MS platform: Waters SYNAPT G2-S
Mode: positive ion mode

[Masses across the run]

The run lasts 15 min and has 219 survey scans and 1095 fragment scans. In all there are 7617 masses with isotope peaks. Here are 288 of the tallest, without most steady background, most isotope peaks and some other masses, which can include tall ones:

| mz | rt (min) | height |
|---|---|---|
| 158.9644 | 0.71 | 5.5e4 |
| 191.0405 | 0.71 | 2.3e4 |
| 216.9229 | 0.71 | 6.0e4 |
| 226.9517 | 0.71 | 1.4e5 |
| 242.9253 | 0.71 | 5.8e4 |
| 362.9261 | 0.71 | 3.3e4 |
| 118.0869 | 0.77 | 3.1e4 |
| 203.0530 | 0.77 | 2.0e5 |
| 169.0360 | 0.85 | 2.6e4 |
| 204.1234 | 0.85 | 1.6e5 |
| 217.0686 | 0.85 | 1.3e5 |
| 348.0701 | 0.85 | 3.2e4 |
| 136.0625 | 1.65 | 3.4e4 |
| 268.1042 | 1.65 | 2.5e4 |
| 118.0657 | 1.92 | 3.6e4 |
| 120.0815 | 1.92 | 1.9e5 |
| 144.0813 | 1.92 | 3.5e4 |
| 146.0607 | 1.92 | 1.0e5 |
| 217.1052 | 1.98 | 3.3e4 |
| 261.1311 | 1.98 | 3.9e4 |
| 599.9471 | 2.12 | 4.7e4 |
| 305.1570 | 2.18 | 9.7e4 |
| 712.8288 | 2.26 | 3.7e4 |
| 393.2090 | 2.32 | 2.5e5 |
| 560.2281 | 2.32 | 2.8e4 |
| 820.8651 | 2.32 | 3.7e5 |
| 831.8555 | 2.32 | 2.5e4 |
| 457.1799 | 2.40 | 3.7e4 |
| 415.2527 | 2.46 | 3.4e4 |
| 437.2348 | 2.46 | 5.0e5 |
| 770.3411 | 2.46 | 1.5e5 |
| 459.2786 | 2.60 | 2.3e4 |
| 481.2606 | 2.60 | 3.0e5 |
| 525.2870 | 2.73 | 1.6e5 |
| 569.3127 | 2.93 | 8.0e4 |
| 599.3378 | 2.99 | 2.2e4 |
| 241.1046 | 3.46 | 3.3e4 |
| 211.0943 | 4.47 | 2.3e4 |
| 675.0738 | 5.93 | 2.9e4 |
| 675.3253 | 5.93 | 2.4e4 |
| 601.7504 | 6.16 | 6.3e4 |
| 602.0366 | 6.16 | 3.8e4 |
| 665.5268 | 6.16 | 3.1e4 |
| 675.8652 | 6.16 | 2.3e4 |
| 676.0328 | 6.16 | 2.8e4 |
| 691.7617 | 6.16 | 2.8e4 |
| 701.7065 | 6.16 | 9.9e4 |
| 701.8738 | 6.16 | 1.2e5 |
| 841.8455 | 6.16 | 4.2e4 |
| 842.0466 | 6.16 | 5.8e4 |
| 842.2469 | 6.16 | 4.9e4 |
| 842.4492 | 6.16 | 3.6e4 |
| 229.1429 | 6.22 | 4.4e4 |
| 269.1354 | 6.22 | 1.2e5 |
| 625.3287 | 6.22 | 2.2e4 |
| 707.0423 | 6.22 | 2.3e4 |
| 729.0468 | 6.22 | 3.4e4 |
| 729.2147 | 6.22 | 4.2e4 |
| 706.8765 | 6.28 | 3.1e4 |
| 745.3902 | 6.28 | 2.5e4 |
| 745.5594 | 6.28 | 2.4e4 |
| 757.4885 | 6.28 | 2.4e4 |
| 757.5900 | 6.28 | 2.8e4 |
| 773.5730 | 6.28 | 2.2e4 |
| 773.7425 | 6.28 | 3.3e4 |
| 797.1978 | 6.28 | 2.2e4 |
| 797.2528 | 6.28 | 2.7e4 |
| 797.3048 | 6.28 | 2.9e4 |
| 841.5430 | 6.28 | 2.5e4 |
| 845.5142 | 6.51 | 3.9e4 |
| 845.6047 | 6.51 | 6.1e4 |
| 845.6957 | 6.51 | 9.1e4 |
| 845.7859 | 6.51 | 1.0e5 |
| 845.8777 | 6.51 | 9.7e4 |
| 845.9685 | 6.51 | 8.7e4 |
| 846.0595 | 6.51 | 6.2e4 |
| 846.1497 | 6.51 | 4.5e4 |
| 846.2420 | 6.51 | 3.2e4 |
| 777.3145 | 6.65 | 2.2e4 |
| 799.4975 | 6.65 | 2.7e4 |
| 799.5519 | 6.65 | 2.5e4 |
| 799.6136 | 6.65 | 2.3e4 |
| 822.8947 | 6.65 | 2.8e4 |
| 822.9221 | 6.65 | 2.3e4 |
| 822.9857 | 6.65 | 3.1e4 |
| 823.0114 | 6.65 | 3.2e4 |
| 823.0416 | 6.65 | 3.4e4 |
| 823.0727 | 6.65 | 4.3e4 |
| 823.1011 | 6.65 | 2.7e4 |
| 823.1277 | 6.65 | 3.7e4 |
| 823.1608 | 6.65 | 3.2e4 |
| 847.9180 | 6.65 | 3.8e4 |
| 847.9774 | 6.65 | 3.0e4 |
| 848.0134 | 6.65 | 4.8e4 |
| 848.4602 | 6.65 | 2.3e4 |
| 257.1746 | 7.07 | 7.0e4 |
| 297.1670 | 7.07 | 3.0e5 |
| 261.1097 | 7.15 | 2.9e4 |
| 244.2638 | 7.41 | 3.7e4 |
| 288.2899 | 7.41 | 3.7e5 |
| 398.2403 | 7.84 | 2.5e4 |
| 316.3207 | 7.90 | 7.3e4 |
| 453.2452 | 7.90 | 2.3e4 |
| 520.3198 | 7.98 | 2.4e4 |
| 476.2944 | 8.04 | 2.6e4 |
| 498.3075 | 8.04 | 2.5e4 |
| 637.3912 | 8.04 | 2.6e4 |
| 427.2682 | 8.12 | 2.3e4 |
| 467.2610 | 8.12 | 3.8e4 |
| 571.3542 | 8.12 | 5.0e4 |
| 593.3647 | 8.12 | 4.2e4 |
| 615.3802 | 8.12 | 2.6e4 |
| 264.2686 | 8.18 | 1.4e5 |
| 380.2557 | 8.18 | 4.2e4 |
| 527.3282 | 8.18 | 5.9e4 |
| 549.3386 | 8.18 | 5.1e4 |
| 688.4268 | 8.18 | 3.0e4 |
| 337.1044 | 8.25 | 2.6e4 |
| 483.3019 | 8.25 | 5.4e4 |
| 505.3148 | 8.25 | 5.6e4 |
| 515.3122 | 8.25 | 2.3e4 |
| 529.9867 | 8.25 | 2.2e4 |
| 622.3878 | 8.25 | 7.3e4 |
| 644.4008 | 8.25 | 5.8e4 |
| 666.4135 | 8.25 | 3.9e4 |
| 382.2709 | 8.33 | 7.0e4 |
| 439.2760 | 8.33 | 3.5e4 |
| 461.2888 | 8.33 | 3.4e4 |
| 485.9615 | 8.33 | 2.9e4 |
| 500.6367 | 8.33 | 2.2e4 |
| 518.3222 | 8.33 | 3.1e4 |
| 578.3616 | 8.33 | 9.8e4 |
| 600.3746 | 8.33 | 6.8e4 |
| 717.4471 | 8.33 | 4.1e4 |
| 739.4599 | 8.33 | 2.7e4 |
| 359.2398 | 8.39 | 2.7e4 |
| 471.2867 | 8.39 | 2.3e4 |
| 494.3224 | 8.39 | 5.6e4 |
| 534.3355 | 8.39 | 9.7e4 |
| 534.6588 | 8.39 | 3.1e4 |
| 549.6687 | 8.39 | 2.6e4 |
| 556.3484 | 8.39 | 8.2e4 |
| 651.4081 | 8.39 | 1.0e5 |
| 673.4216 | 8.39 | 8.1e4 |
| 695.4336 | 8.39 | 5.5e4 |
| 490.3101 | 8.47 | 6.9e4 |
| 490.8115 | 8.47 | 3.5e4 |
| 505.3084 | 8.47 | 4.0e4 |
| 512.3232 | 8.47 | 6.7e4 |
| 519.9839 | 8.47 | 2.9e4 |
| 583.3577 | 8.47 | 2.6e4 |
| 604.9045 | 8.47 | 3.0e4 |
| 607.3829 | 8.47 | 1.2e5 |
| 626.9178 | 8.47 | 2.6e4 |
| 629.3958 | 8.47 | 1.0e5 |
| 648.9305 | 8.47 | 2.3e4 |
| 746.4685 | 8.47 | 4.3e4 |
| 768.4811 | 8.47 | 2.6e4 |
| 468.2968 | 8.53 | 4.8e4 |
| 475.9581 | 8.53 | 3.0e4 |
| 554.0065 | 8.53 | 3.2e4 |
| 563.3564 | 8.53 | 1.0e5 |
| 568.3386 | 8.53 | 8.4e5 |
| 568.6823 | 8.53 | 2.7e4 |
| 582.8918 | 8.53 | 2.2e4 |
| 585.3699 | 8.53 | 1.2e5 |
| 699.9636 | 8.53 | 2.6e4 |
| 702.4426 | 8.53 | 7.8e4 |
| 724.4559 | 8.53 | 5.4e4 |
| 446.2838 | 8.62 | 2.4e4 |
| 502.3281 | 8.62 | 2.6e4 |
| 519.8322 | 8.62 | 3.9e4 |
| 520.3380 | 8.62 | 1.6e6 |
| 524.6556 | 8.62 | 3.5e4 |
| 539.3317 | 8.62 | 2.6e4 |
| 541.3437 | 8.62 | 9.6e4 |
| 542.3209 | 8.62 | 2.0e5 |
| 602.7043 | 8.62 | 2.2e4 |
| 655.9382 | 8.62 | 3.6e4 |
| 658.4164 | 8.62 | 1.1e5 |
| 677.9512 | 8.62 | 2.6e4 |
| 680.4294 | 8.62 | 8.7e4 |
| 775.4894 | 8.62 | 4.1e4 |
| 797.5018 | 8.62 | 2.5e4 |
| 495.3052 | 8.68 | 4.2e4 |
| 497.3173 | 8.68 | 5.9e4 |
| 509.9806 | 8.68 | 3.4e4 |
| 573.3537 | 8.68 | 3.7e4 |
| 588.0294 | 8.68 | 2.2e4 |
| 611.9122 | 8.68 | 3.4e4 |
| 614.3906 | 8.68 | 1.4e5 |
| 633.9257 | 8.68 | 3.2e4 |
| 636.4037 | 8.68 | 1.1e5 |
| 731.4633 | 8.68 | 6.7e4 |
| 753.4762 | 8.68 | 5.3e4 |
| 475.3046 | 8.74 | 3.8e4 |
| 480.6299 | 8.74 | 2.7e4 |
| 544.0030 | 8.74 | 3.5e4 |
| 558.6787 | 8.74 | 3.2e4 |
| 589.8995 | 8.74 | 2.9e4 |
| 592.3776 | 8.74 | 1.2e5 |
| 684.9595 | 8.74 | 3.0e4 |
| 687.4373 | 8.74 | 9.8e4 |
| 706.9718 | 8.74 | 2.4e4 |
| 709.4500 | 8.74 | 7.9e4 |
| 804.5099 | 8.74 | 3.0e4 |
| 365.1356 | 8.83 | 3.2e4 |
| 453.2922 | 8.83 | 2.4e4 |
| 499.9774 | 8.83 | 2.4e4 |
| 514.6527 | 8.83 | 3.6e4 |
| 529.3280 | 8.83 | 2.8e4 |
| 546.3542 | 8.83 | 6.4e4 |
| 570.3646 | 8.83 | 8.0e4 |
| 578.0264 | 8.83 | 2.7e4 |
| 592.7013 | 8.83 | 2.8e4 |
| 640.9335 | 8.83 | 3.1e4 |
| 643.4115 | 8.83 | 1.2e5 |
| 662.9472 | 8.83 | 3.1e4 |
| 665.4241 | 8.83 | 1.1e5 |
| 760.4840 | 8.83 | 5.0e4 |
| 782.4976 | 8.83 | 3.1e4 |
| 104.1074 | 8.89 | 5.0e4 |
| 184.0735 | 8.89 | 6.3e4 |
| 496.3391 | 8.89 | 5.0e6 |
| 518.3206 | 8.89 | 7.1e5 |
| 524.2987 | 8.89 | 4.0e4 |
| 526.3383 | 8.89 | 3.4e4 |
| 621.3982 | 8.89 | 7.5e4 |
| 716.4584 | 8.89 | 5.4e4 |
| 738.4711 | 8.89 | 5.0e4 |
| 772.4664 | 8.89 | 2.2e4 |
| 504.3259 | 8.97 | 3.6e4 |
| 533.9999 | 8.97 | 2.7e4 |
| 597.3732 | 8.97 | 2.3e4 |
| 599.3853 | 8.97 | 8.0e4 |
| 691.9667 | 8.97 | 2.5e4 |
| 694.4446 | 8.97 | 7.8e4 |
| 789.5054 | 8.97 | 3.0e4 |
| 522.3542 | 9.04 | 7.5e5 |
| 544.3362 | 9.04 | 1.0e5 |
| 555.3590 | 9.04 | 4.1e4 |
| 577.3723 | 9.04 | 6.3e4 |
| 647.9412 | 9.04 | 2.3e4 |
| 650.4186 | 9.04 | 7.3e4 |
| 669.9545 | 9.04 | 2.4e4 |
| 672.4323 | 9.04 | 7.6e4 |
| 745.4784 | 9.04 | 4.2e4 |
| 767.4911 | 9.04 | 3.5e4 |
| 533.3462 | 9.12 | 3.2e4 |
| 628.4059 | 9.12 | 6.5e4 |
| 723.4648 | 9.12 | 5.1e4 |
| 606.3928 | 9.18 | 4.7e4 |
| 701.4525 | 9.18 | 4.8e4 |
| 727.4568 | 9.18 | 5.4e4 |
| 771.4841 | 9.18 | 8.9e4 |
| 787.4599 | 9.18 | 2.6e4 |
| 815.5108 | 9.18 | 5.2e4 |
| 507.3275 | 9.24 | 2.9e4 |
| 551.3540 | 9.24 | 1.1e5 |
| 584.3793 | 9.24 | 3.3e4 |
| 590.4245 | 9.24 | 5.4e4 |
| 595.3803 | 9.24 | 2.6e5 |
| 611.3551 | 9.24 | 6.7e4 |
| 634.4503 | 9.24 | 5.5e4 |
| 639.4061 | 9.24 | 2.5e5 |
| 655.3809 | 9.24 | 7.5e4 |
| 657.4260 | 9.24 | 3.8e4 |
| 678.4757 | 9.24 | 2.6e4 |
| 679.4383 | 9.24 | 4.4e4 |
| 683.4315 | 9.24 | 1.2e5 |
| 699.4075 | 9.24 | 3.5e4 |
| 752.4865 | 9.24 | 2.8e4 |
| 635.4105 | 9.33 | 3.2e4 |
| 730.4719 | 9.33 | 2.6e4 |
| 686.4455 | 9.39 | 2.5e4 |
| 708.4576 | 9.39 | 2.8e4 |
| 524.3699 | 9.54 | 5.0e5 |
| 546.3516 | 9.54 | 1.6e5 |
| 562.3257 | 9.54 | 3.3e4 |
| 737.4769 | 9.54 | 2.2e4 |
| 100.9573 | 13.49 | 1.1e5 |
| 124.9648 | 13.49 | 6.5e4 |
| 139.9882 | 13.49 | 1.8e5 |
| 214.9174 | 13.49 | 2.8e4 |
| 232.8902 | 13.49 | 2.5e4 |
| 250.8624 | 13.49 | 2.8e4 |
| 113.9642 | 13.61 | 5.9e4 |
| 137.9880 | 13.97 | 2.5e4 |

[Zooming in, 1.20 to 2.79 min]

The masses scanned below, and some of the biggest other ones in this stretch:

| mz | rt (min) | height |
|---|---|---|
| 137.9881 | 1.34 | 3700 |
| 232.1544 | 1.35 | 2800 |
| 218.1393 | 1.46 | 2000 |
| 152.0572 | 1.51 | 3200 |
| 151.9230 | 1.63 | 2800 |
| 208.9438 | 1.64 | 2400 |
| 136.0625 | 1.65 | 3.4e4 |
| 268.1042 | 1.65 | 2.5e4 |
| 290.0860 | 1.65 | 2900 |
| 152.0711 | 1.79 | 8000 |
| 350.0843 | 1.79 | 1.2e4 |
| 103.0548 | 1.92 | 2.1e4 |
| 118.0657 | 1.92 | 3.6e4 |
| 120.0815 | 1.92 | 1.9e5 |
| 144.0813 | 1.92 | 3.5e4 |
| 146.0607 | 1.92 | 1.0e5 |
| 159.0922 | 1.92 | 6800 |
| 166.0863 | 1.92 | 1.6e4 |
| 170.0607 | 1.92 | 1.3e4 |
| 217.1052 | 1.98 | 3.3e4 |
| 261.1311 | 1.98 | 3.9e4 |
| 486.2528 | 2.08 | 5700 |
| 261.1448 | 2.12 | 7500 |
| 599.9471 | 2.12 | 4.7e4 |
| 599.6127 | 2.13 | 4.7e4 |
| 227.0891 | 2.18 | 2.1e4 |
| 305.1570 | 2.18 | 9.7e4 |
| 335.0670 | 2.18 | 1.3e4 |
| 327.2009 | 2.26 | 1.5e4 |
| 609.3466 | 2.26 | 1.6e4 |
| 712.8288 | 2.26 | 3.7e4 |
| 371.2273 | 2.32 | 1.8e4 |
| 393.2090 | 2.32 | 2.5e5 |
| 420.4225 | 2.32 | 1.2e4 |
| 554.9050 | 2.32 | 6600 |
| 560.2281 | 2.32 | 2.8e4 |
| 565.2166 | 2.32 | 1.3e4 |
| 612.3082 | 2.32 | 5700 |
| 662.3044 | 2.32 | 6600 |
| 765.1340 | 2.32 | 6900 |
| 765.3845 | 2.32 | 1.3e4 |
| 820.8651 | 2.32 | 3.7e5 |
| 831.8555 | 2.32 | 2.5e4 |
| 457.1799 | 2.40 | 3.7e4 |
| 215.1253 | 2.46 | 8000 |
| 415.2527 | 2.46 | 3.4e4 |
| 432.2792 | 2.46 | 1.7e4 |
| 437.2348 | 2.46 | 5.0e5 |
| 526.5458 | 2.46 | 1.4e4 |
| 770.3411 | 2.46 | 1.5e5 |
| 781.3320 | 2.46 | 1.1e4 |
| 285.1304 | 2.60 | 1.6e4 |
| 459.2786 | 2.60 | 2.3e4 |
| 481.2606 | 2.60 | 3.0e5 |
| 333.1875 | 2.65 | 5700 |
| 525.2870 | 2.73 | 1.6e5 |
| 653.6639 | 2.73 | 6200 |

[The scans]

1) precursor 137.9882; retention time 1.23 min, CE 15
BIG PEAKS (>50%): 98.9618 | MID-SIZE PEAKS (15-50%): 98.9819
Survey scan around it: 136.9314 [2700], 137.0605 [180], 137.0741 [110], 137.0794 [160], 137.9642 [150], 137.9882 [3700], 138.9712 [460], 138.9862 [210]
Likely inorganic or metal-containing ion. A better scan would help confirm this.

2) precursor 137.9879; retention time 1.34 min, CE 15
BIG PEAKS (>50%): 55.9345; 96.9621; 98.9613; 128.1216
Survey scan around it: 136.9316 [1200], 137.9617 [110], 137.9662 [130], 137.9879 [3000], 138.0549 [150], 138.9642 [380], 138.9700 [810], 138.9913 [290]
Likely inorganic or metal-containing ion. A better scan would help confirm this.

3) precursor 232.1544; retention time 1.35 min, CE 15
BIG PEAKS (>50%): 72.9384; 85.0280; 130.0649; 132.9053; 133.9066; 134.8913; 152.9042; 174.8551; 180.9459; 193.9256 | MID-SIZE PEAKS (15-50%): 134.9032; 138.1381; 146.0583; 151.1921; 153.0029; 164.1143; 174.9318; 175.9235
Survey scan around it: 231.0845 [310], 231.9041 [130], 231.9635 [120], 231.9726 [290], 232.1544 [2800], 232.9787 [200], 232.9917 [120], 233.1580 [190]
Unassigned.

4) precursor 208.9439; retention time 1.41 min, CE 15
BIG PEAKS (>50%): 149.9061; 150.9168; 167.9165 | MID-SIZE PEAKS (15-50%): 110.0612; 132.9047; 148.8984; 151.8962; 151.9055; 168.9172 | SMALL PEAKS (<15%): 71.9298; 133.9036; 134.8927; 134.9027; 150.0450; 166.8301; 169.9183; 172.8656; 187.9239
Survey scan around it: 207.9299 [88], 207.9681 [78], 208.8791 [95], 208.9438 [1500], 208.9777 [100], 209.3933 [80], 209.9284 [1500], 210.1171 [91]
Likely inorganic or metal-containing ion.

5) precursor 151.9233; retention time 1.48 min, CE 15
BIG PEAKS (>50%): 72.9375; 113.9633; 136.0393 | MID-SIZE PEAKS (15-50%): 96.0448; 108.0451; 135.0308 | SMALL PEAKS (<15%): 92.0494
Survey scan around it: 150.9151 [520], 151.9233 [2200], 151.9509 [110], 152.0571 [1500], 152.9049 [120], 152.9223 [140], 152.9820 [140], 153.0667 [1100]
Likely inorganic or metal-containing ion. The spectrum may be mixed.

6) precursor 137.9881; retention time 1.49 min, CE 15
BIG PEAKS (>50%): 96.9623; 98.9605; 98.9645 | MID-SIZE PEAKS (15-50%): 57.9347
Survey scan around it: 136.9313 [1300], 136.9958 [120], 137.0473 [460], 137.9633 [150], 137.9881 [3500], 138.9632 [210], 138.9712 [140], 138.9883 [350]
Likely inorganic or metal-containing ion. A better scan would help confirm this.

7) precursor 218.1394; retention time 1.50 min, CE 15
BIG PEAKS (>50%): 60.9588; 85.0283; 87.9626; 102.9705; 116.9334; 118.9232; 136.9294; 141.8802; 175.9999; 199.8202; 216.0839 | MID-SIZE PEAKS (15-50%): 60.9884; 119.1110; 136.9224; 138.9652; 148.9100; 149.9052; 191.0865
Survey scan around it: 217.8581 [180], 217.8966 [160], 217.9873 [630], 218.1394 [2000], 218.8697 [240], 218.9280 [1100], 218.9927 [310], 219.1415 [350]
Tentative composition C10H20NO4+. A better scan would help confirm this. Much of the strong signal is not assigned to this ion. The spectrum may be mixed.

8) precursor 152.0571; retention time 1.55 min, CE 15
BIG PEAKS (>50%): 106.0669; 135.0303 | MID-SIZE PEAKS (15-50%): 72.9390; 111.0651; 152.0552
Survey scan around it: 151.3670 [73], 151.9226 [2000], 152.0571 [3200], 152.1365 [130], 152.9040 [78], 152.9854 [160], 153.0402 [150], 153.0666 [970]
Tentative composition C5H6N5O+. Much of the strong signal is not assigned to this ion. The spectrum may be mixed.

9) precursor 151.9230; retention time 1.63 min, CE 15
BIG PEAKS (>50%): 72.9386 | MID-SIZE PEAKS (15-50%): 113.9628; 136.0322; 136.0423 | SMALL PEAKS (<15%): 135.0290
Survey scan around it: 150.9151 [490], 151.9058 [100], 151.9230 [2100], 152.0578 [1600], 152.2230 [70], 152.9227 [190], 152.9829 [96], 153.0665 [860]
Likely inorganic or metal-containing ion. A better scan would help confirm this. The spectrum may be mixed.

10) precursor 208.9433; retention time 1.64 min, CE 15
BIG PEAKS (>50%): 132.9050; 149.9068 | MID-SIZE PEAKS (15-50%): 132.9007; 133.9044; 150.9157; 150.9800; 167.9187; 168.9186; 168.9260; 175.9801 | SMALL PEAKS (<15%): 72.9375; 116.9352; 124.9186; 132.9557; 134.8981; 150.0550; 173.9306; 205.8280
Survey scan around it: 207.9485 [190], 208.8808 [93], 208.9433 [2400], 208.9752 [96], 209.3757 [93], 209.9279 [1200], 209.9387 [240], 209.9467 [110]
Likely inorganic or metal-containing ion. A better scan would help confirm this.

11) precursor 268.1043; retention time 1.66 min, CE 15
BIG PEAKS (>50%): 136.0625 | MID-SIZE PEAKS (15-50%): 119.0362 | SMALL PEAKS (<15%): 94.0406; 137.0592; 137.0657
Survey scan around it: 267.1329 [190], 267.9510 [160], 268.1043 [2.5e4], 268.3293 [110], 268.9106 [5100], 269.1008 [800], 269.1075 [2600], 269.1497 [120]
Likely Adenosine, Nc1ncnc2c1ncn2C1OC(CO)C(O)C1O (C10H13N5O4, [M+H]+).
Fragment ions: 119.0362 = C5H3N4+ (C5H11NO4 lost) | 136.0625 = C5H6N5+ protonated adenine
Structure candidates for C10H13N5O4 [M+H]+, most likely first: 0.76 Adenosine, Nc1ncnc2c1ncn2C1OC(CO)C(O)C1O | 0.24 other

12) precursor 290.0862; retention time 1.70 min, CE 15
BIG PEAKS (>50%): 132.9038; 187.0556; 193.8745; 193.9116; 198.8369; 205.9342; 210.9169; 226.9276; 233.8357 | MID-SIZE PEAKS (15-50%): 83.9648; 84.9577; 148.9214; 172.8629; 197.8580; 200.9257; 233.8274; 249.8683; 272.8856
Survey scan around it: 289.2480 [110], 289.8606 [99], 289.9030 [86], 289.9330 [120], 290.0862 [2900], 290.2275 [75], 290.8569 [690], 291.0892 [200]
Comes out with scan 11, and the two masses fit one molecule, C10H13N5O4, as [M+H]+ there and [M+Na]+ here. So this ion is probably C10H13N5NaO4+.

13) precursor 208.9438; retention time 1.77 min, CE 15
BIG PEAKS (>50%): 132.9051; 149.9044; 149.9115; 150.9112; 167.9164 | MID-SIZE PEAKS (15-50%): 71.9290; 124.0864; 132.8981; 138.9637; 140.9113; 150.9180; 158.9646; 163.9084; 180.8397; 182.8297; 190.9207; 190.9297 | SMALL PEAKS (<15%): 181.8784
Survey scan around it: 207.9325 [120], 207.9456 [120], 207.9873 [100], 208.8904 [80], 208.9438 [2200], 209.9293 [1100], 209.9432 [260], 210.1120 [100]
Likely inorganic or metal-containing ion. A better scan would help confirm this.

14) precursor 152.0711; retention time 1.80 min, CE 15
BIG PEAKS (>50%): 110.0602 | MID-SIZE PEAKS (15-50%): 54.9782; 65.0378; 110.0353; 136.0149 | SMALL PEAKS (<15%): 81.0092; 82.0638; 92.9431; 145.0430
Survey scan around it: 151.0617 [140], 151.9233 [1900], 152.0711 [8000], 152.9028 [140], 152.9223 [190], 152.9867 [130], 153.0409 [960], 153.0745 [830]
Likely formula C8H9NO2 ([M+H]+, ion C8H10NO2+).
Fragment ions: 65.0378 = C5H5+ (C3H5NO2 lost) | 110.0353 = C6H6O2+• | 110.0602 = C6H8NO+ (C2H2O lost)
Structure candidates for C8H9NO2 [M+H]+, most likely first: 0.27 Acetaminophen, CC(=O)Nc1ccc(O)cc1 | 0.04 N-[(E)-2-(furan-3-yl)ethenyl]acetamide, CC(=O)NC=Cc1ccoc1 | 0.03 3-Acetamidophenol, CC(=O)Nc1cccc(O)c1 | 0.66 other

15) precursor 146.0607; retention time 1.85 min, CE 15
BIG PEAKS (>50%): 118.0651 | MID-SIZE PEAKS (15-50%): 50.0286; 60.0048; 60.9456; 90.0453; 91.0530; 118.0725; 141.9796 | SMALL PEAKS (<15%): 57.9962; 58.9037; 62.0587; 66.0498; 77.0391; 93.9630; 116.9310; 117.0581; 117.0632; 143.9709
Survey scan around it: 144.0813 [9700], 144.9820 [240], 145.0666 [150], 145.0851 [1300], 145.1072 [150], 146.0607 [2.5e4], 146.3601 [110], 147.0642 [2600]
Ion formula C9H8NO+; adduct and structure open. A better scan would help confirm this.

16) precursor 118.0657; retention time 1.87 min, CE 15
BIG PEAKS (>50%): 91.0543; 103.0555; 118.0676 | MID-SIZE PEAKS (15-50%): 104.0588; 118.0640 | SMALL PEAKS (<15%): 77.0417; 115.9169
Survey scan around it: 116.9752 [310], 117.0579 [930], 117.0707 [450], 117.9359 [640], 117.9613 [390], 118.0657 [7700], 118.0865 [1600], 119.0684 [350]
Elutes with scan 15, which has this ion among its fragments, so it may be a piece broken off in the ion source. Going by this scan only: Ion formula C8H8N+; adduct and structure open. Possibly formed in the source.

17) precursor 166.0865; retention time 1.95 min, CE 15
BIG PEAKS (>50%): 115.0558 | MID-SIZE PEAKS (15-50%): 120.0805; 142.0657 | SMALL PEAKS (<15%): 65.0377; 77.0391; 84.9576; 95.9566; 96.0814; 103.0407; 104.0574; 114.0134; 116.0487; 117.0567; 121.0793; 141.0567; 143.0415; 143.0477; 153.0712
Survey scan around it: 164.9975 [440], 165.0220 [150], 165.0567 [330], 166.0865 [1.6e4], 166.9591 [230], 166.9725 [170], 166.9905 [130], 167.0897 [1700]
Tentative composition C9H12NO2+. Much of the strong signal is not assigned to this ion.

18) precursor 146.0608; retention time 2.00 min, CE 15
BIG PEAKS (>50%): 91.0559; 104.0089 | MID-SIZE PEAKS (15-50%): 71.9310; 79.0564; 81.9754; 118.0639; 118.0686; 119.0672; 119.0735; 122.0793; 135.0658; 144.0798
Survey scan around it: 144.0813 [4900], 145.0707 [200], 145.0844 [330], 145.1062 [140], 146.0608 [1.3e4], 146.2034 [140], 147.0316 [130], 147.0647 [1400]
Ion formula C9H8NO+; adduct and structure open. Possibly formed in the source. Much of the strong signal is not assigned to this ion.

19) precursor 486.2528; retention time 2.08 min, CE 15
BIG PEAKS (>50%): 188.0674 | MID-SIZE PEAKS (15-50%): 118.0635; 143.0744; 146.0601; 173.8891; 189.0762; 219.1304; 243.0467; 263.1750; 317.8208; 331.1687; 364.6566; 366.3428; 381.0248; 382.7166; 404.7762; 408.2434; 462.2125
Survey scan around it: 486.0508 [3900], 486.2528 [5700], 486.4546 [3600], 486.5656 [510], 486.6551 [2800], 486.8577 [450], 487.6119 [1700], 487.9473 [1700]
Unknown. The spectrum may be mixed.

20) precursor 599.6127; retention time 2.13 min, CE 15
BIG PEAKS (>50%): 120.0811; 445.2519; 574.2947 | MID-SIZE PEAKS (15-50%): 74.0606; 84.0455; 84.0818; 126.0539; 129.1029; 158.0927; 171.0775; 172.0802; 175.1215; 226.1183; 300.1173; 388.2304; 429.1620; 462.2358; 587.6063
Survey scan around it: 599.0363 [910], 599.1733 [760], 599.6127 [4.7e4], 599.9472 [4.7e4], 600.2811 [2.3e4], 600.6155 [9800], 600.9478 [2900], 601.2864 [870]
No confident match or formula. The spectrum may be mixed.

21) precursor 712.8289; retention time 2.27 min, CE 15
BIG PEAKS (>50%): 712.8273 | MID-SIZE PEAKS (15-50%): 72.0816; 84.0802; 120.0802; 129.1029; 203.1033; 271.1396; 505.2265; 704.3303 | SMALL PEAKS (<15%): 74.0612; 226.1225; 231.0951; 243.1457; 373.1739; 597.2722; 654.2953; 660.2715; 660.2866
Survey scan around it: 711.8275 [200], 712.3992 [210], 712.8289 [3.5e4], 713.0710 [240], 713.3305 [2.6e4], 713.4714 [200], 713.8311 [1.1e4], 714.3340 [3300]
No confident match or formula.

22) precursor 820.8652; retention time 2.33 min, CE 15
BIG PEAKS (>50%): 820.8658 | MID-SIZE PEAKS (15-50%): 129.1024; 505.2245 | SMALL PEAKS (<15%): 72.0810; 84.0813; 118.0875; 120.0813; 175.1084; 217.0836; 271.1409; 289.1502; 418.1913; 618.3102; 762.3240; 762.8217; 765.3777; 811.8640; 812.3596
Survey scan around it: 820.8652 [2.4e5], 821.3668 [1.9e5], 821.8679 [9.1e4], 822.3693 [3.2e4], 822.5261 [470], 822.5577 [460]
Unknown.

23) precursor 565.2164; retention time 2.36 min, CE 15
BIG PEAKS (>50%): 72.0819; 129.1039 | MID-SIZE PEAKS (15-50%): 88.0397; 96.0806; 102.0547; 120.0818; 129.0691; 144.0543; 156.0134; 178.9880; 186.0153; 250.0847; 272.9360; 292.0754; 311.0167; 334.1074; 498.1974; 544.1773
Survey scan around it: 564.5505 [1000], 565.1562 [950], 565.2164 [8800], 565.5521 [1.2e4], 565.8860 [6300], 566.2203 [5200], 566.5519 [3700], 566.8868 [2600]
Unassigned. The spectrum may be mixed.

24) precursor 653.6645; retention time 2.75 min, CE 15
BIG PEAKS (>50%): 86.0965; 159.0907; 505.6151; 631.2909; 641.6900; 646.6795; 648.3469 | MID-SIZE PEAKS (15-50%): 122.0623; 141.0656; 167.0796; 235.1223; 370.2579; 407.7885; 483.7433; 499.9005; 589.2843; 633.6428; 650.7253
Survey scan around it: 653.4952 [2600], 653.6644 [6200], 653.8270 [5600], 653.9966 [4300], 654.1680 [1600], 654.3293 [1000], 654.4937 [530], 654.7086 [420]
No annotation. The spectrum may be mixed.

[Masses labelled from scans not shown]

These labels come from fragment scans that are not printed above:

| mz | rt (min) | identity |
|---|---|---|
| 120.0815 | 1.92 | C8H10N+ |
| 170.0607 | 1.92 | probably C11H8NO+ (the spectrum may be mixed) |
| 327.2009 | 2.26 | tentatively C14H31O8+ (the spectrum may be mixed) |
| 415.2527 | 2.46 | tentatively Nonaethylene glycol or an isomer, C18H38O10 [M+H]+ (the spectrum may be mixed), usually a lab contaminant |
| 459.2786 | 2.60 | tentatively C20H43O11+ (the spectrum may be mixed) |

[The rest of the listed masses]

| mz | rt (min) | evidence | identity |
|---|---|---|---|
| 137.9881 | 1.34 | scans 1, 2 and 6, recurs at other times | probably an inorganic or metal-containing ion (perhaps background, or a peak's tail) |
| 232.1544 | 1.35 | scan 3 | not assigned |
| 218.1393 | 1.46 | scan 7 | tentatively C10H20NO4+ (the spectrum may be mixed) |
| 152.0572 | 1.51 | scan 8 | tentatively C5H6N5O+ (the spectrum may be mixed) |
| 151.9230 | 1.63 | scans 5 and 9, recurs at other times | probably an inorganic or metal-containing ion (perhaps background, or a peak's tail) |
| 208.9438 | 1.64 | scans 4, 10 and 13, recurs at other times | probably an inorganic or metal-containing ion (perhaps background, or a peak's tail) |
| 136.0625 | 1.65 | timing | probably an in-source fragment of the molecule that gives 268.1042 (likely Adenosine) |
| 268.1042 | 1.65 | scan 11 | likely Adenosine, C10H13N5O4 [M+H]+ |
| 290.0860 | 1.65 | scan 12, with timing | probably [M+Na]+ of the molecule that gives 268.1042 (likely Adenosine) |
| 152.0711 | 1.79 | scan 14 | probably C8H9NO2 [M+H]+ |
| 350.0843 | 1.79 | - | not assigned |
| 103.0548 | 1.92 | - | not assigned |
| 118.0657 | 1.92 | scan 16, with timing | C8H8N+, probably an in-source fragment of the molecule that gives 146.0607 (C9H8NO+) |
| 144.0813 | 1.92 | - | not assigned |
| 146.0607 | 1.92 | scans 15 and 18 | probably C9H8NO+ |
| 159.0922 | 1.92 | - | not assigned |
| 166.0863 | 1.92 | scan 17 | tentatively C9H12NO2+ (the spectrum may be mixed) |
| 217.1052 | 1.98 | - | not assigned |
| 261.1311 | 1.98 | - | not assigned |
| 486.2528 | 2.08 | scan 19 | not assigned |
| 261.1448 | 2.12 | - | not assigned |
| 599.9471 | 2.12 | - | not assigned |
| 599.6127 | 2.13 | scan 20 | not assigned |
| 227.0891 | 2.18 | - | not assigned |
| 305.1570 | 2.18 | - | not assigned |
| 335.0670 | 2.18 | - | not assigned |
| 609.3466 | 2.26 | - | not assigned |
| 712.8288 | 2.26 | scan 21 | not assigned |
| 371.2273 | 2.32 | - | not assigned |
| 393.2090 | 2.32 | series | probably a PEG-type polymer or detergent, one of a series with steps of C2H4O |
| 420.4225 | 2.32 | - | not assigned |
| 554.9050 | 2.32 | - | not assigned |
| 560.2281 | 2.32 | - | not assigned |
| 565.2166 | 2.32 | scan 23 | not assigned |
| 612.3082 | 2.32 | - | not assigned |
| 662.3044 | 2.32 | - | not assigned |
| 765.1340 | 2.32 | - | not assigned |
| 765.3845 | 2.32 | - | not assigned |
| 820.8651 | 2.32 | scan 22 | not assigned |
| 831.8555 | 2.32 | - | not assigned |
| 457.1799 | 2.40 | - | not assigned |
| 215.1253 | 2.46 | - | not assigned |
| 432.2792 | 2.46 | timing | probably [M+NH4]+ of the molecule that gives 415.2527 (tentatively Nonaethylene glycol or an isomer), usually a lab contaminant |
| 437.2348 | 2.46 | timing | probably [M+Na]+ of the molecule that gives 415.2527 (tentatively Nonaethylene glycol or an isomer), usually a lab contaminant |
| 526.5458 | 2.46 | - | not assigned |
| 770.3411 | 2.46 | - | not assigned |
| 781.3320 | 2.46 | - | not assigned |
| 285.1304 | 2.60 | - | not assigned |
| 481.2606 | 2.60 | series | probably a PEG-type polymer or detergent, one of a series with steps of C2H4O |
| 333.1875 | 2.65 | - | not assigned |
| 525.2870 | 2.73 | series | probably a PEG-type polymer or detergent, one of a series with steps of C2H4O |
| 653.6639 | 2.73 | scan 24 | not assigned |

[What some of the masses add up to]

- At 1.65 min, 3 masses probably come from one molecule, likely Adenosine (C10H13N5O4): 268.1042 [M+H]+, 290.0860 [M+Na]+ and 136.0625 fragment.
- At 2.46 min, 3 masses probably come from one molecule, tentatively Nonaethylene glycol or an isomer (C18H38O10), usually a lab contaminant: 415.2527 [M+H]+, 437.2348 [M+Na]+ and 432.2792 [M+NH4]+.